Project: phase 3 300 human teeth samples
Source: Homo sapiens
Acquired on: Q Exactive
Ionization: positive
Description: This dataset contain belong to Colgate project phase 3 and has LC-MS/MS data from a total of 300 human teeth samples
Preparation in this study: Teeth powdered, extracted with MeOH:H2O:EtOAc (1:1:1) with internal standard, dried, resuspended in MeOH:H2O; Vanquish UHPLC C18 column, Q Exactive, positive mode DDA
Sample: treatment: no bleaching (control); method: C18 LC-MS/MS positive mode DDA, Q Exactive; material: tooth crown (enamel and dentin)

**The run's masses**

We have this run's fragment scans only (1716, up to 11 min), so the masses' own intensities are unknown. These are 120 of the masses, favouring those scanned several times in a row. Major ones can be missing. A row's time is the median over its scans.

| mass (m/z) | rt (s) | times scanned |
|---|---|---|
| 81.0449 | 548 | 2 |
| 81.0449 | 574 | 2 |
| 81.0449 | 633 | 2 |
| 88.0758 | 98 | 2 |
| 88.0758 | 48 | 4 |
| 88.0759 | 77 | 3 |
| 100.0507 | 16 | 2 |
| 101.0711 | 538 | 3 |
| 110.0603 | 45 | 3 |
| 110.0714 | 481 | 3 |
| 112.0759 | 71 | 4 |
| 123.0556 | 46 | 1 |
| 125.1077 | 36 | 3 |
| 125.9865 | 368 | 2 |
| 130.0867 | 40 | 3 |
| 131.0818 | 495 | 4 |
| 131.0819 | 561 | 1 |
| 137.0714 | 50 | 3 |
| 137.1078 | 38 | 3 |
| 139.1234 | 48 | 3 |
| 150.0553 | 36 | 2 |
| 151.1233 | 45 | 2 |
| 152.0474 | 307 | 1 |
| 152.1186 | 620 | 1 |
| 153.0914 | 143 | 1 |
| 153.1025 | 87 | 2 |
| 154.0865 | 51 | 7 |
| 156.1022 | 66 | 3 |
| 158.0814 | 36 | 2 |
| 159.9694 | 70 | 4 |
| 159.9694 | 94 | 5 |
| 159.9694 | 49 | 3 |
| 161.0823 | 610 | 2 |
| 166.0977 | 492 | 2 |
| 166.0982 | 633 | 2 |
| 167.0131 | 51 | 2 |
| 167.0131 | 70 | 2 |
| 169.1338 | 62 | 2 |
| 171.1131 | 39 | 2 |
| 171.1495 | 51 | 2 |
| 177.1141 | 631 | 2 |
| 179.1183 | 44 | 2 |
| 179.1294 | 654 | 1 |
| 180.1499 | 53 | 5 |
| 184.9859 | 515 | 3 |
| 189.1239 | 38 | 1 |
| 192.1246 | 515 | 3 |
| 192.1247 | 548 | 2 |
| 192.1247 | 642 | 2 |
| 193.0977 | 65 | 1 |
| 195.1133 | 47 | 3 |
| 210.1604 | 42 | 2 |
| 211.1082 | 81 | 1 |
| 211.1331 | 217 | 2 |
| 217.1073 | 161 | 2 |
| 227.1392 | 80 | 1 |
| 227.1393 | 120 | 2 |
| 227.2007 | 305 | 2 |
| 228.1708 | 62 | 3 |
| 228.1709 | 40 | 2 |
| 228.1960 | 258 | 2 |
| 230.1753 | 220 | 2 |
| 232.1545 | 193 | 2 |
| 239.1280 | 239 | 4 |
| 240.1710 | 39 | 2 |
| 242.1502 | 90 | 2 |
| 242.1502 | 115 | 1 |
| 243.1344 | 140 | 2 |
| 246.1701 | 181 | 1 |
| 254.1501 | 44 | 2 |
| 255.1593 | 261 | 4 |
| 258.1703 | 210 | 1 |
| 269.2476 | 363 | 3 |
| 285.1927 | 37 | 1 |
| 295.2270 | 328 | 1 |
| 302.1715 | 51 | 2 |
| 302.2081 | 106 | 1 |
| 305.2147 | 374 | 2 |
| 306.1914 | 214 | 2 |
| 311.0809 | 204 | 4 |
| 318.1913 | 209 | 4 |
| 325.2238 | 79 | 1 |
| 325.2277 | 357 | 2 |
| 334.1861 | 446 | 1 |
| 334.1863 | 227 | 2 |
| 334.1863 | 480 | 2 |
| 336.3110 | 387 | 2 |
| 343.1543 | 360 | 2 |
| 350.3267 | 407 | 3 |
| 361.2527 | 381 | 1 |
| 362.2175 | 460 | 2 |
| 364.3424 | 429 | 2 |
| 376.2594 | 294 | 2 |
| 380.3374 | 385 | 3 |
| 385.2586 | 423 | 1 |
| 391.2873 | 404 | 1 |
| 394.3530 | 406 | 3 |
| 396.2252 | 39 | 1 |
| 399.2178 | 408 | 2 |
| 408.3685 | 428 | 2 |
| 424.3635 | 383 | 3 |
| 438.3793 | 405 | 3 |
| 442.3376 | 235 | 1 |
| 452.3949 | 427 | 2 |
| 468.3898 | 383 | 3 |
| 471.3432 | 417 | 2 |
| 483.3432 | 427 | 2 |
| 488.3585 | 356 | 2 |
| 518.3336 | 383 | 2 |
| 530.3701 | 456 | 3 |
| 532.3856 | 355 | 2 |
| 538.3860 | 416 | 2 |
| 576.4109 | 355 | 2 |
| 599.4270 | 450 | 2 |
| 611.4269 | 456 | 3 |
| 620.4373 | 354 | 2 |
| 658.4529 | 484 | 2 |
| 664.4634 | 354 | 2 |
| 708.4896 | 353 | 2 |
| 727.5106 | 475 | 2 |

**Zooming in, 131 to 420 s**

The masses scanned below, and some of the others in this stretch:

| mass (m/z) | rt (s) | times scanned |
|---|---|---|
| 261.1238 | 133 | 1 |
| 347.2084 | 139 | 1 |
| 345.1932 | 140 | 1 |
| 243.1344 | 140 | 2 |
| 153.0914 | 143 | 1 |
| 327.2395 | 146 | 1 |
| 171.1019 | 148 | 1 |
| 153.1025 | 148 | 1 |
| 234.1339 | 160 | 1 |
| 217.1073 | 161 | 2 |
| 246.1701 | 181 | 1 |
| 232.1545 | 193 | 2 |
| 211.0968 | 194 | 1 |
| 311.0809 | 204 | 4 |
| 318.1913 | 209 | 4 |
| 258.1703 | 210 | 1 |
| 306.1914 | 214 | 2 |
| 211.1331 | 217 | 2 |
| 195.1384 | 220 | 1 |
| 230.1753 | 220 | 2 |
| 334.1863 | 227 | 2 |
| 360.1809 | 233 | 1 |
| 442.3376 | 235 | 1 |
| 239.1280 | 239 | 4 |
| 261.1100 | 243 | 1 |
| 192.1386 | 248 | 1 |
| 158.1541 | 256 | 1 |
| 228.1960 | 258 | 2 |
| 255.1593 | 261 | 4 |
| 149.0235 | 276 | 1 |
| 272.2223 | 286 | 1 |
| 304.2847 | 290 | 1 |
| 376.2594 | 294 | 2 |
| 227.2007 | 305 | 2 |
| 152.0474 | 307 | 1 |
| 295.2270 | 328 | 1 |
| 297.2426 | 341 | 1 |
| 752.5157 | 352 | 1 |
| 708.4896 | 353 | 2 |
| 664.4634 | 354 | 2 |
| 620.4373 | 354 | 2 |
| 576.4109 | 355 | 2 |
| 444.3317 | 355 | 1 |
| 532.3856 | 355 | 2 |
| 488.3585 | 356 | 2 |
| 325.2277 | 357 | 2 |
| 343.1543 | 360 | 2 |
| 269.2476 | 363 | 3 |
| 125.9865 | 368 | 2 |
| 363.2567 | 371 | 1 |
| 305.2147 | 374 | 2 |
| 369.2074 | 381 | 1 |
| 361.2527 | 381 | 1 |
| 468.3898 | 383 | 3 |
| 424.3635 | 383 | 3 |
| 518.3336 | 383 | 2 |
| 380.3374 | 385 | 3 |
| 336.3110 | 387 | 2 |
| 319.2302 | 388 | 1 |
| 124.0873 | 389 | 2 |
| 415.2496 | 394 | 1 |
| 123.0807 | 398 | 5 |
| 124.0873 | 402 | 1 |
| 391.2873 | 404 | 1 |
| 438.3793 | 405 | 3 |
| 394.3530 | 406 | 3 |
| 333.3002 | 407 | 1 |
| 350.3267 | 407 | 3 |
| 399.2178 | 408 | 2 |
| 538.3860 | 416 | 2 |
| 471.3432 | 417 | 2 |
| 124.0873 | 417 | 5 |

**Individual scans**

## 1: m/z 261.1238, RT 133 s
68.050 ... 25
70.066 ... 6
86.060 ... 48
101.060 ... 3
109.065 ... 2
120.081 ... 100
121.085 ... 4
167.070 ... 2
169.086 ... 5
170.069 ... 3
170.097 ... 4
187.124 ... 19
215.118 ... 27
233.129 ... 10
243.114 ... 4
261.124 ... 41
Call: Likely cyclo(-L-Phe-D-6-Hyp), O=C1C(Cc2ccccc2)N=C(O)C2(O)CCCN12 or a close isomer (C14H16N2O3, [M+H]+). Class: Carboxylic acids and derivatives.
Peak assignments: 261.124 precursor; 233.129 C13H17N2O2+; 215.118 C13H15N2O+; 187.124 C12H15N2+; 170.097 C12H12N+; 169.086 C9H13O3+; 120.081 C8H10N+; 86.060 C4H8NO+; 70.066 C4H8N+; 68.050 C4H6N+
Ranked candidates for C14H16N2O3 [M+H]+: cyclo(-L-Phe-D-6-Hyp), O=C1C(Cc2ccccc2)N=C(O)C2(O)CCCN12, p=0.15; cyclo(Phe-4-Hyp), O=C1C(Cc2ccccc2)N=C(O)C2CC(O)CN12, p=0.15; 3S-hydroxylcyclo(S-Pro-S-Phe), O=C1NC(Cc2ccccc2)C(=O)N2C(O)CCC12, p=0.08; none of these, p=0.62

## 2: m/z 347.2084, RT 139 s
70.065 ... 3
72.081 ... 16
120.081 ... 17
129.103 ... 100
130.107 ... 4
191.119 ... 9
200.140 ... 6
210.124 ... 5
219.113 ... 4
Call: Ranked ion formulas (unconfirmed): C18H27N4O3+ 0.80. The first would be C18H26N4O3 as [M+H]+. Assuming C18H27N4O3+: peaks explained: 210.124 C10H16N3O2+, 200.140 C9H18N3O2+, 191.119 C11H15N2O+, 129.103 C6H13N2O+, 120.081 C8H10N+, 72.081 C4H10N+.

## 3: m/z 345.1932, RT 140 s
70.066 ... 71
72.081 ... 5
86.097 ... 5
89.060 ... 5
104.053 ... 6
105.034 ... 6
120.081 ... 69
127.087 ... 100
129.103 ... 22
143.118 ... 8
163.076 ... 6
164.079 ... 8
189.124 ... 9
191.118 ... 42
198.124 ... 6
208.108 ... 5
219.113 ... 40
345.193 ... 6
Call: Best ion formula, uncertain: C18H25N4O3+. This ion alone may not settle the call.
Peak assignments: 345.193 precursor; 219.113 C12H15N2O2+; 208.108 C10H14N3O2+; 198.124 C9H16N3O2+; 191.118 C11H15N2O+; 189.124 C8H17N2O3+; 163.076 C10H11O2+; 143.118 C7H15N2O+; 129.103 C6H13N2O+; 127.087 C6H11N2O+; 120.081 C8H10N+; 105.034 C7H5O+; 86.097 C5H12N+; 72.081 C4H10N+; 70.066 C4H8N+

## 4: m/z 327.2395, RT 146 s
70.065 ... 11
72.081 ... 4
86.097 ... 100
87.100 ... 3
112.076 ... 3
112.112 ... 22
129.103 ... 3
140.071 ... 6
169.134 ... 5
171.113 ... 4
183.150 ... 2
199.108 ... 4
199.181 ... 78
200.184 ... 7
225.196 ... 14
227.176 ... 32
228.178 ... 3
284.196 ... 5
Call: Best ion formula, uncertain: C16H31N4O3+.
Peak assignments: 227.176 C12H23N2O2+; 225.196 C13H25N2O+; 199.181 C11H23N2O+; 171.113 C8H15N2O2+; 169.134 C9H17N2O+; 140.071 C7H10NO2+; 112.112 C7H14N+; 86.097 C5H12N+; 72.081 C4H10N+; 70.065 C4H8N+

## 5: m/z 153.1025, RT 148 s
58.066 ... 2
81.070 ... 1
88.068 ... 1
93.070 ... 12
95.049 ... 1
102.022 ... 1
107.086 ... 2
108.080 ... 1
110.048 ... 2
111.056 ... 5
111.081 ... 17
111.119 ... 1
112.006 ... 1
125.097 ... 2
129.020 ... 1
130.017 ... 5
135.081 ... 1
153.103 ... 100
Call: C8H13N2O+; most likely C8H12N2O as [M+H]+. No structure assigned.
Peak assignments: 153.103 precursor; 111.081 C7H11O+; 111.056 C5H7N2O+; 108.080 C7H10N+; 95.049 C6H7O+; 93.070 C7H9+; 81.070 C6H9+; 58.066 C3H8N+
Ranked candidates for C8H12N2O [M+H]+: 5-butyl-1H-pyrimidin-2-one, CCCCc1cnc(=O)[nH]c1, p=0.11; 5-(2-methylpropyl)-1H-pyrimidin-2-one, CC(C)Cc1cnc(=O)[nH]c1, p=0.07; none of these, p=0.82

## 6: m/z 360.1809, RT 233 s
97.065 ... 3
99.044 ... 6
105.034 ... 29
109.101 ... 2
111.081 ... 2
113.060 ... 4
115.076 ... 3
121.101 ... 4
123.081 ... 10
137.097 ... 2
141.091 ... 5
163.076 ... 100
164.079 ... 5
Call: [M+NH4]+ of C20H22O5; best candidate, uncertain: Di(propylene glycol) dibenzoate, CC(COCC(C)OC(=O)c1ccccc1)OC(=O)c1ccccc1. Class: Benzene and substituted derivatives.
Peak assignments: 163.076 C10H11O2+; 141.091 C8H13O2+; 123.081 C8H11O+; 121.101 C9H13+; 105.034 C7H5O+; 99.044 C5H7O2+
Ranked candidates for C20H22O5 [M+NH4]+: Di(propylene glycol) dibenzoate, CC(COCC(C)OC(=O)c1ccccc1)OC(=O)c1ccccc1, p=0.60; 2-(2-benzoyloxypropoxy)propyl benzoate, CC(COC(=O)c1ccccc1)OCC(C)OC(=O)c1ccccc1, p=0.14; 2-(1-benzoyloxypropan-2-yloxy)propyl benzoate, CC(COC(=O)c1ccccc1)OC(C)COC(=O)c1ccccc1, p=0.06; 3-(3-benzoyloxypropoxy)propyl benzoate, O=C(OCCCOCCCOC(=O)c1ccccc1)c1ccccc1, p=0.04; none of these, p=0.16

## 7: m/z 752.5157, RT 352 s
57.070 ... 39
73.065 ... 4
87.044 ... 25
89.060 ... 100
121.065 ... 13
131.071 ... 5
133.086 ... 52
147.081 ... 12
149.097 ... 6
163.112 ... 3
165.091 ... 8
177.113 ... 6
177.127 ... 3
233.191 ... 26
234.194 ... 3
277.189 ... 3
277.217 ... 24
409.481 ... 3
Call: Likely CC(C)(C)CC(C)(C)c1ccc(OCCOCCOCCOCCOCCOCCOCCOCCOCCOCCOCCOCCO)cc1 (C38H70O13, [M+NH4]+). Class: Benzene and substituted derivatives.
Peak assignments: 277.217 C18H29O2+ (*CCOCCOc1ccc(C(C)(C)CC(C)(C)C)cc1); 233.191 C16H25O+ (*CCOc1ccc(C(C)(C)CC(C)(C)C)cc1); 177.113 C8H17O4+ (*CCOCCOCCOCCO); 165.091 C10H13O2+; 149.097 C10H13O+; 147.081 C10H11O+; 133.086 C6H13O3+ (*CCOCCOCCO); 131.071 C6H11O3+; 121.065 C8H9O+; 89.060 C4H9O2+ (*CCOCCO); 87.044 C4H7O2+; 73.065 C4H9O+; 57.070 C4H9+ (*C(C)(C)C)
Ranked candidates for C38H70O13 [M+NH4]+: CC(C)(C)CC(C)(C)c1ccc(OCCOCCOCCOCCOCCOCCOCCOCCOCCOCCOCCOCCO)cc1, p=0.75; CCCCCCCCc1ccc(OCCOCCOCCOCCOCCOCCOCCOCCOCCOCCOCCOCCO)cc1, p=0.04; none of these, p=0.21

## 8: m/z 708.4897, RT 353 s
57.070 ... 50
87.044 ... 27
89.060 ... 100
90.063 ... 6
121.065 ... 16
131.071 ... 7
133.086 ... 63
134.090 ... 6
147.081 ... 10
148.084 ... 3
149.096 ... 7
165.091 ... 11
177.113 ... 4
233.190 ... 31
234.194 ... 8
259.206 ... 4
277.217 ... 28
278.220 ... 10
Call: Likely Octoxynol-11, CC(C)(C)CC(C)(C)c1ccc(OCCOCCOCCOCCOCCOCCOCCOCCOCCOCCOCCO)cc1 (C36H66O12, [M+NH4]+).
Peak assignments: 277.217 C18H29O2+ (*CCOCCOc1ccc(C(C)(C)CC(C)(C)C)cc1); 233.190 C16H25O+ (*CCOc1ccc(C(C)(C)CC(C)(C)C)cc1); 177.113 C8H17O4+ (*CCOCCOCCOCCO); 165.091 C10H13O2+; 149.096 C10H13O+; 147.081 C10H11O+; 133.086 C6H13O3+ (*CCOCCOCCO); 131.071 C6H11O3+; 121.065 C8H9O+; 89.060 C4H9O2+ (*CCOCCO); 87.044 C4H7O2+; 57.070 C4H9+ (*C(C)(C)C)
Ranked candidates for C36H66O12 [M+NH4]+: Octoxynol-11, CC(C)(C)CC(C)(C)c1ccc(OCCOCCOCCOCCOCCOCCOCCOCCOCCOCCOCCO)cc1, p=0.76; CCCCCCCCc1ccc(OCCOCCOCCOCCOCCOCCOCCOCCOCCOCCOCCO)cc1, p=0.03; none of these, p=0.21

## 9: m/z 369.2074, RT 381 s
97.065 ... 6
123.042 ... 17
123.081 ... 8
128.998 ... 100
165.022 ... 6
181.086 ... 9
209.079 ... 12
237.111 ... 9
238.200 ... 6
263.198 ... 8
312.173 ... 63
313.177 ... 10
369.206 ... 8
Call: By mass alone: 123.081 C8H11O+, 97.065 C6H9O+.

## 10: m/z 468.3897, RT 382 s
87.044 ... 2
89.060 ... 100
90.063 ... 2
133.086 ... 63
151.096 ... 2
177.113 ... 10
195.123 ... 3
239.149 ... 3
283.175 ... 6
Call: C24H54NO7+; most likely C24H50O7 as [M+NH4]+. No structure assigned.
Peak assignments: 283.175 C12H27O7+
Ranked candidates for C24H50O7 [M+NH4]+: Hexaethylene glycol monododecyl ether, CCCCCCCCCCCCOCCOCCOCCOCCOCCOCCO, p=0.15; CCCCCCCCCCC(C)OCCOCCOCCOCCOCCOCCO (in silico), p=0.05; CCCCCCCC(CCCC)OCCOCCOCCOCCOCCOCCO, p=0.04; none of these, p=0.76

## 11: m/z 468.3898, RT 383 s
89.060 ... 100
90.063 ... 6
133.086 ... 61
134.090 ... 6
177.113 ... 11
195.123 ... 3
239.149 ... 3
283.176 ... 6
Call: C24H54NO7+; most likely C24H50O7 as [M+NH4]+. No structure assigned. Class: Organooxygen compounds.
Peak assignments: 283.176 C12H27O7+
Ranked candidates for C24H50O7 [M+NH4]+: Hexaethylene glycol monododecyl ether, CCCCCCCCCCCCOCCOCCOCCOCCOCCOCCO, p=0.19; CCCCCCCCCCC(C)OCCOCCOCCOCCOCCOCCO (in silico), p=0.06; CCCCCCCC(CCCC)OCCOCCOCCOCCOCCOCCO, p=0.06; CCCCCCCCCC(CC)OCCOCCOCCOCCOCCOCCO (in silico), p=0.03; none of these, p=0.66

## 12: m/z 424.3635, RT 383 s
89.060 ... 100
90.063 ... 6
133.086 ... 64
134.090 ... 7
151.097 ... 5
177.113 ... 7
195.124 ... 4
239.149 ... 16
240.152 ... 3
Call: Likely Laureth-5, CCCCCCCCCCCCOCCOCCOCCOCCOCCO or a close isomer (C22H46O6, [M+NH4]+).
Peak assignments: 239.149 C10H23O6+; 151.097 C6H15O4+
Ranked candidates for C22H46O6 [M+NH4]+: Laureth-5, CCCCCCCCCCCCOCCOCCOCCOCCOCCO, p=0.49; CCCCCCCCCCC(C)OCCOCCOCCOCCOCCO, p=0.17; CCCCCCCCCC(CC)OCCOCCOCCOCCOCCO, p=0.09; CCCCCCCC(CCCC)OCCOCCOCCOCCOCCO, p=0.04; none of these, p=0.21

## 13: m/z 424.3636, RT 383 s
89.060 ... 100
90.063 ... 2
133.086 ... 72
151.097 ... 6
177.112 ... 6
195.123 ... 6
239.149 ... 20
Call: Likely Laureth-5, CCCCCCCCCCCCOCCOCCOCCOCCOCCO or a close isomer (C22H46O6, [M+NH4]+).
Peak assignments: 239.149 C10H23O6+; 195.123 C8H19O5+; 151.097 C6H15O4+
Ranked candidates for C22H46O6 [M+NH4]+: Laureth-5, CCCCCCCCCCCCOCCOCCOCCOCCOCCO, p=0.49; CCCCCCCCCCC(C)OCCOCCOCCOCCOCCO, p=0.17; CCCCCCCCCC(CC)OCCOCCOCCOCCOCCO, p=0.09; CCCCCCCC(CCCC)OCCOCCOCCOCCOCCO, p=0.04; none of these, p=0.21

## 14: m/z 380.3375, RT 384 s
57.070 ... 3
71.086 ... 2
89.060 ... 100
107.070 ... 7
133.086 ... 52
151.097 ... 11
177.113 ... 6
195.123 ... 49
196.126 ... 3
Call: Tentatively 3,6,9,12-Tetraoxatetracosan-1-ol, CCCCCCCCCCCCOCCOCCOCCOCCO or a related isomer (C20H42O5, [M+NH4]+). Class: Organooxygen compounds.
Peak assignments: 195.123 C8H19O5+; 151.097 C6H15O4+; 107.070 C4H11O3+

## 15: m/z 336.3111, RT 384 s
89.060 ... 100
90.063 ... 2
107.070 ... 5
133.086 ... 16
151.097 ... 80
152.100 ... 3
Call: Likely Triethylene Glycol Monododecyl Ether, CCCCCCCCCCCCOCCOCCOCCO or a close isomer (C18H38O4, [M+NH4]+). Class: Organooxygen compounds.
Peak assignments: 151.097 C6H15O4+; 107.070 C4H11O3+

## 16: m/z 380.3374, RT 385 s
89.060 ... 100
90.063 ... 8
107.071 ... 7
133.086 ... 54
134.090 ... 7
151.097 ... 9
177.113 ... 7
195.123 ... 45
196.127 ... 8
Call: Tentatively 3,6,9,12-Tetraoxatetracosan-1-ol, CCCCCCCCCCCCOCCOCCOCCOCCO or a related isomer (C20H42O5, [M+NH4]+). Class: Organooxygen compounds.
Peak assignments: 195.123 C8H19O5+; 151.097 C6H15O4+; 107.071 C4H11O3+

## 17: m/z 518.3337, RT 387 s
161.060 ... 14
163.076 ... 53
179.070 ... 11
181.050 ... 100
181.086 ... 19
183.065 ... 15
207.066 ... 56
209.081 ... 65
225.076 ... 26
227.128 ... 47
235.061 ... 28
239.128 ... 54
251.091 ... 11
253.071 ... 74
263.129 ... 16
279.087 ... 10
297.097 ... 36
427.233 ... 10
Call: C26H48NO9+; most likely C26H44O9 as [M+NH4]+. No structure assigned.
Peak assignments: 279.087 C14H15O6+; 263.129 C15H19O4+; 253.071 C12H13O6+; 239.128 C13H19O4+; 235.061 C12H11O5+; 227.128 C12H19O4+; 225.076 C11H13O5+; 209.081 C11H13O4+; 207.066 C11H11O4+; 183.065 C9H11O4+; 181.086 C10H13O3+; 181.050 C9H9O4+; 179.070 C10H11O3+; 163.076 C10H11O2+; 161.060 C10H9O2+

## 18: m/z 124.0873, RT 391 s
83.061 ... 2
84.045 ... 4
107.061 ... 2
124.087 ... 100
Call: Ion formula C6H10N3+; adduct and structure open.
Peak assignments: 124.087 precursor; 107.061 C6H7N2+; 83.061 C4H7N2+

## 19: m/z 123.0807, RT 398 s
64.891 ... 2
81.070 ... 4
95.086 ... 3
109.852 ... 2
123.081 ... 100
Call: C8H11O+; most likely C8H10O as [M+H]+. No structure assigned.
Peak assignments: 123.081 precursor; 95.086 C7H11+; 81.070 C6H9+
Ranked candidates for C8H10O [M+H]+: 1-methylbicyclo[2.2.1]hept-5-en-2-one, CC12C=CC(CC1=O)C2, p=0.15; 2,5-dimethyl-4-methylidenecyclopent-2-en-1-one, C=C1C=C(C)C(=O)C1C, p=0.05; bicyclo[4.2.0]oct-2-en-7-one, O=C1CC2C=CCCC12, p=0.04; none of these, p=0.76

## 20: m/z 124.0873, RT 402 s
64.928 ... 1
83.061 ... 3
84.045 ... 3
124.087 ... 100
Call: Best ion formula, uncertain: C6H10N3+.

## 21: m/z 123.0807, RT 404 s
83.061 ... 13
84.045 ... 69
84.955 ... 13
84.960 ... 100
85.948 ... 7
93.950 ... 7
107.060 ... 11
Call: Ion formula C8H11O+; adduct and structure open. This scan alone may not settle the call. Much of the strong signal is not assigned to this ion.

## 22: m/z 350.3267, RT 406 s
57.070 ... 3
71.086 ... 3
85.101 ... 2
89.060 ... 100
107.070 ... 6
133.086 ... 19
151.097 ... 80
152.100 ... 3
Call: Tentatively 2-[2-(2-tridecoxyethoxy)ethoxy]ethanol, CCCCCCCCCCCCCOCCOCCOCCO or a related isomer (C19H40O4, [M+NH4]+). Class: Organooxygen compounds.
Peak assignments: 151.097 C6H15O4+; 107.070 C4H11O3+

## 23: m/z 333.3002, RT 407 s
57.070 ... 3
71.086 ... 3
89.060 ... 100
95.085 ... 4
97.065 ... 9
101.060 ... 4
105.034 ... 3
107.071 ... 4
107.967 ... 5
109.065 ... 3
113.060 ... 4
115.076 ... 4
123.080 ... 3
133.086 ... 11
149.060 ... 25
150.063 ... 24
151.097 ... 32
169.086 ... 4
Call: Appears at about the same time as scan 22, and together they fit one molecule, C19H40O4, as [M+NH4]+ there and [M+H]+ here. Tentatively 2-[2-(2-tridecoxyethoxy)ethoxy]ethanol, CCCCCCCCCCCCCOCCOCCOCCO or a related isomer (C19H40O4, [M+H]+).
Peak assignments: 151.097 C6H15O4+; 115.076 C6H11O2+; 113.060 C6H9O2+; 107.071 C4H11O3+; 101.060 C5H9O2+; 97.065 C6H9O+

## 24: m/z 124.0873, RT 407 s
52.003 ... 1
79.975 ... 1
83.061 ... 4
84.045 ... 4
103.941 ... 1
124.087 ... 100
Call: Ion formula C6H10N3+; adduct and structure open. This scan alone may not settle the call.

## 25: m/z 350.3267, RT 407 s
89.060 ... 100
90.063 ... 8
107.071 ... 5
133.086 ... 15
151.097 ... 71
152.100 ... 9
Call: Tentatively 2-[2-(2-tridecoxyethoxy)ethoxy]ethanol, CCCCCCCCCCCCCOCCOCCOCCO or a related isomer (C19H40O4, [M+NH4]+). Class: Organooxygen compounds.
Peak assignments: 151.097 C6H15O4+; 107.071 C4H11O3+

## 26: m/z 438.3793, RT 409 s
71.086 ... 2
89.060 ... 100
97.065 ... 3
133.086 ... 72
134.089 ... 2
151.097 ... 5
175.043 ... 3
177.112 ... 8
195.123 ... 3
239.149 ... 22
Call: C23H52NO6+; most likely C23H48O6 as [M+NH4]+. No structure assigned. Class: Organooxygen compounds.
Peak assignments: 239.149 C10H23O6+; 151.097 C6H15O4+
Ranked candidates for C23H48O6 [M+NH4]+: 2-[2-[2-[2-(2-tridecoxyethoxy)ethoxy]ethoxy]ethoxy]ethanol, CCCCCCCCCCCCCOCCOCCOCCOCCOCCO, p=0.20; CCCCCCCCCCCC(C)OCCOCCOCCOCCOCCO (in silico), p=0.11; none of these, p=0.69

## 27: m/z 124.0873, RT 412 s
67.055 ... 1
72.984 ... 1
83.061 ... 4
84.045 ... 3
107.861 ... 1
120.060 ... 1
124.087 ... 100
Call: Ion formula C6H10N3+; adduct and structure open. This scan alone may not settle the call.

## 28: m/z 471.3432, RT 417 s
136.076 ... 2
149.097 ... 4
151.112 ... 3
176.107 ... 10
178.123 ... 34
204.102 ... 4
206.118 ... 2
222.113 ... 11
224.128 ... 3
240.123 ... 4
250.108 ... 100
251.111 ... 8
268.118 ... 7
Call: Best ion formula, uncertain: C25H47N2O6+. This ion alone may not settle the call.
Peak assignments: 250.108 C13H16NO4+; 222.113 C12H16NO3+; 178.123 C11H16NO+; 176.107 C11H14NO+; 149.097 C10H13O+

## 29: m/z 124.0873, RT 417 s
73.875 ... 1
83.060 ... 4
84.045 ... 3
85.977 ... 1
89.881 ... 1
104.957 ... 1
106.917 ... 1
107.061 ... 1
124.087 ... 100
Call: Ion formula C6H10N3+; adduct and structure open. This scan alone may not settle the call.

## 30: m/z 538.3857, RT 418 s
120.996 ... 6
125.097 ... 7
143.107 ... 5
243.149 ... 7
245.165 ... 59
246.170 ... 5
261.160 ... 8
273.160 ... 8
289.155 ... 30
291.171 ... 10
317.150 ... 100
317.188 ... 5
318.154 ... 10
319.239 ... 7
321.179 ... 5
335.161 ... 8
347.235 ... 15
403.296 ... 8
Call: By mass alone: 125.097 C8H13O+. Ranked ion formulas (unconfirmed): C29H52N3O6+ 0.14.

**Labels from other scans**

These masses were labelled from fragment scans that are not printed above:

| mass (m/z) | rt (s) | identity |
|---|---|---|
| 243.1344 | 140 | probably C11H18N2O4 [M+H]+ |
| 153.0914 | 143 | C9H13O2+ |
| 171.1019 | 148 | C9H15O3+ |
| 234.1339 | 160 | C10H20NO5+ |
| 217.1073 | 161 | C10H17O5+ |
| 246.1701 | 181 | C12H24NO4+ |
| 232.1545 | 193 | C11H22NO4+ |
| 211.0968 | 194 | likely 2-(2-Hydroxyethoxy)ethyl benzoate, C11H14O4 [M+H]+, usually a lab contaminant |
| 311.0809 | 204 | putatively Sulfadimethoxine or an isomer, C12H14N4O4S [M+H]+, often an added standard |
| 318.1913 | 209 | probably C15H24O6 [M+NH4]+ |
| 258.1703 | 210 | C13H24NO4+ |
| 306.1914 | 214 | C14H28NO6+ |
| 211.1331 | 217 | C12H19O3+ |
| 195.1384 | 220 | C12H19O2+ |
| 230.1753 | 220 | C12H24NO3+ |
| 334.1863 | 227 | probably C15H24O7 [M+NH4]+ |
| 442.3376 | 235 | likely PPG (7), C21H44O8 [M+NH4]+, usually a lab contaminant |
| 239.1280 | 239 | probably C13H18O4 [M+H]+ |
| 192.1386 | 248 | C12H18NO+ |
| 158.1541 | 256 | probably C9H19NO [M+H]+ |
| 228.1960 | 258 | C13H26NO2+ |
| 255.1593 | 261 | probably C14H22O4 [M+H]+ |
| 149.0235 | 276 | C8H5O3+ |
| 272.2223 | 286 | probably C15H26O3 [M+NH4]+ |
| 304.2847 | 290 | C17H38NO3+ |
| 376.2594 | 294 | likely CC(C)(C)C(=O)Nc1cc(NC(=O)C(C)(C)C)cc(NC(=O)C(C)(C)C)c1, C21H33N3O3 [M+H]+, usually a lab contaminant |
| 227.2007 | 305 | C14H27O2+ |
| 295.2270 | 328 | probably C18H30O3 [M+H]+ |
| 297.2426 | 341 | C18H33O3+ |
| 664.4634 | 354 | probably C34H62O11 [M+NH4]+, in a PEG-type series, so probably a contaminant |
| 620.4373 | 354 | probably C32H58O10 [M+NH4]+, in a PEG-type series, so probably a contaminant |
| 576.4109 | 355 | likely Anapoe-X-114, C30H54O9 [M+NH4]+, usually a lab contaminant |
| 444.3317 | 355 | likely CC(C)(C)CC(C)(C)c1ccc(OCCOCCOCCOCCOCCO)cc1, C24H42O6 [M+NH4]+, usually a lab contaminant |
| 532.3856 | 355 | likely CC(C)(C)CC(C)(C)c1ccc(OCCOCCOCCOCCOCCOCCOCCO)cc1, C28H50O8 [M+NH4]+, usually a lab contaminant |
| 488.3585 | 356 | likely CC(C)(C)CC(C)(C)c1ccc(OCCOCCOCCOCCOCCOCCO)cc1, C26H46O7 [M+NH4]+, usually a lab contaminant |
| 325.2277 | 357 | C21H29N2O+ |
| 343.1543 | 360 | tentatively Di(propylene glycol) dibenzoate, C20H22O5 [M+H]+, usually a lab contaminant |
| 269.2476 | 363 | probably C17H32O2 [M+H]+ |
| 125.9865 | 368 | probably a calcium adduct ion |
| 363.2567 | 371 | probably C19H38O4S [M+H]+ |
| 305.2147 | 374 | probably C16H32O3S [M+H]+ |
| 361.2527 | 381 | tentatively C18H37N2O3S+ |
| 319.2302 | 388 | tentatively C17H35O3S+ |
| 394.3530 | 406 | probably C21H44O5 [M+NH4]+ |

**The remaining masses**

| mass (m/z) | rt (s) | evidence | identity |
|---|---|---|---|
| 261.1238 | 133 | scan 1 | likely cyclo(-L-Phe-D-6-Hyp) or an isomer, C14H16N2O3 [M+H]+ |
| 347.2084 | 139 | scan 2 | unassigned |
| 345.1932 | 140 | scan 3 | tentatively C18H25N4O3+ |
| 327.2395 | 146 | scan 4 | tentatively C16H31N4O3+ |
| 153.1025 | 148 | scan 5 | probably C8H12N2O [M+H]+ |
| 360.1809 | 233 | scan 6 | tentatively Di(propylene glycol) dibenzoate, C20H22O5 [M+NH4]+, usually a lab contaminant |
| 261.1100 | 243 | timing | probably [M+Na]+ of the molecule that gives 239.1280 (C13H18O4) |
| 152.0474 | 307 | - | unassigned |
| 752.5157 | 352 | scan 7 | likely CC(C)(C)CC(C)(C)c1ccc(OCCOCCOCCOCCOCCOCCOCCOCCOCCOCCOCCOCCO)cc1, C38H70O13 [M+NH4]+, usually a lab contaminant |
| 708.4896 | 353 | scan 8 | likely Octoxynol-11, C36H66O12 [M+NH4]+, usually a lab contaminant |
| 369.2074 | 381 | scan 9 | unassigned |
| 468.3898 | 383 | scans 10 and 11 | probably C24H50O7 [M+NH4]+ |
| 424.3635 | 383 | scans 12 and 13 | likely Laureth-5 or an isomer, C22H46O6 [M+NH4]+, usually a lab contaminant |
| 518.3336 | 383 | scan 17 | probably C26H44O9 [M+NH4]+ |
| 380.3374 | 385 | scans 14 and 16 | tentatively 3,6,9,12-Tetraoxatetracosan-1-ol or an isomer, C20H42O5 [M+NH4]+, usually a lab contaminant |
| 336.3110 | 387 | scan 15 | likely Triethylene Glycol Monododecyl Ether or an isomer, C18H38O4 [M+NH4]+, usually a lab contaminant |
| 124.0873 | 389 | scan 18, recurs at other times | C6H10N3+ (perhaps background, or a peak's tail) |
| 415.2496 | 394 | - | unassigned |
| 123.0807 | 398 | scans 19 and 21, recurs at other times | probably C8H10O [M+H]+ (perhaps background, or a peak's tail) |
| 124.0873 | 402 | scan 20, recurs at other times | tentatively C6H10N3+ (perhaps background, or a peak's tail) |
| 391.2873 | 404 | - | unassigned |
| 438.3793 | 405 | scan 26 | probably C23H48O6 [M+NH4]+ |
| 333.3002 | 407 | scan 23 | tentatively 2-[2-(2-tridecoxyethoxy)ethoxy]ethanol or an isomer, C19H40O4 [M+H]+, usually a lab contaminant |
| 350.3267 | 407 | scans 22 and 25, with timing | probably [M+NH4]+ of the molecule that gives 333.3002 (tentatively 2-[2-(2-tridecoxyethoxy)ethoxy]ethanol or an isomer), usually a lab contaminant |
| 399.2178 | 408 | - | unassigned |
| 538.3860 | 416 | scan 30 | unassigned |
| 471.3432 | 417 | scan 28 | tentatively C25H47N2O6+ |
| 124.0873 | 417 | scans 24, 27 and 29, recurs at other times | probably C6H10N3+ (perhaps background, or a peak's tail) |

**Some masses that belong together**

- At 239 s, 2 masses probably come from one molecule, C13H18O4: 239.1280 [M+H]+ and 261.1100 [M+Na]+.
- At 407 s, 2 masses probably come from one molecule, tentatively 2-[2-(2-tridecoxyethoxy)ethoxy]ethanol or an isomer (C19H40O4), usually a lab contaminant: 333.3002 [M+H]+ and 350.3267 [M+NH4]+.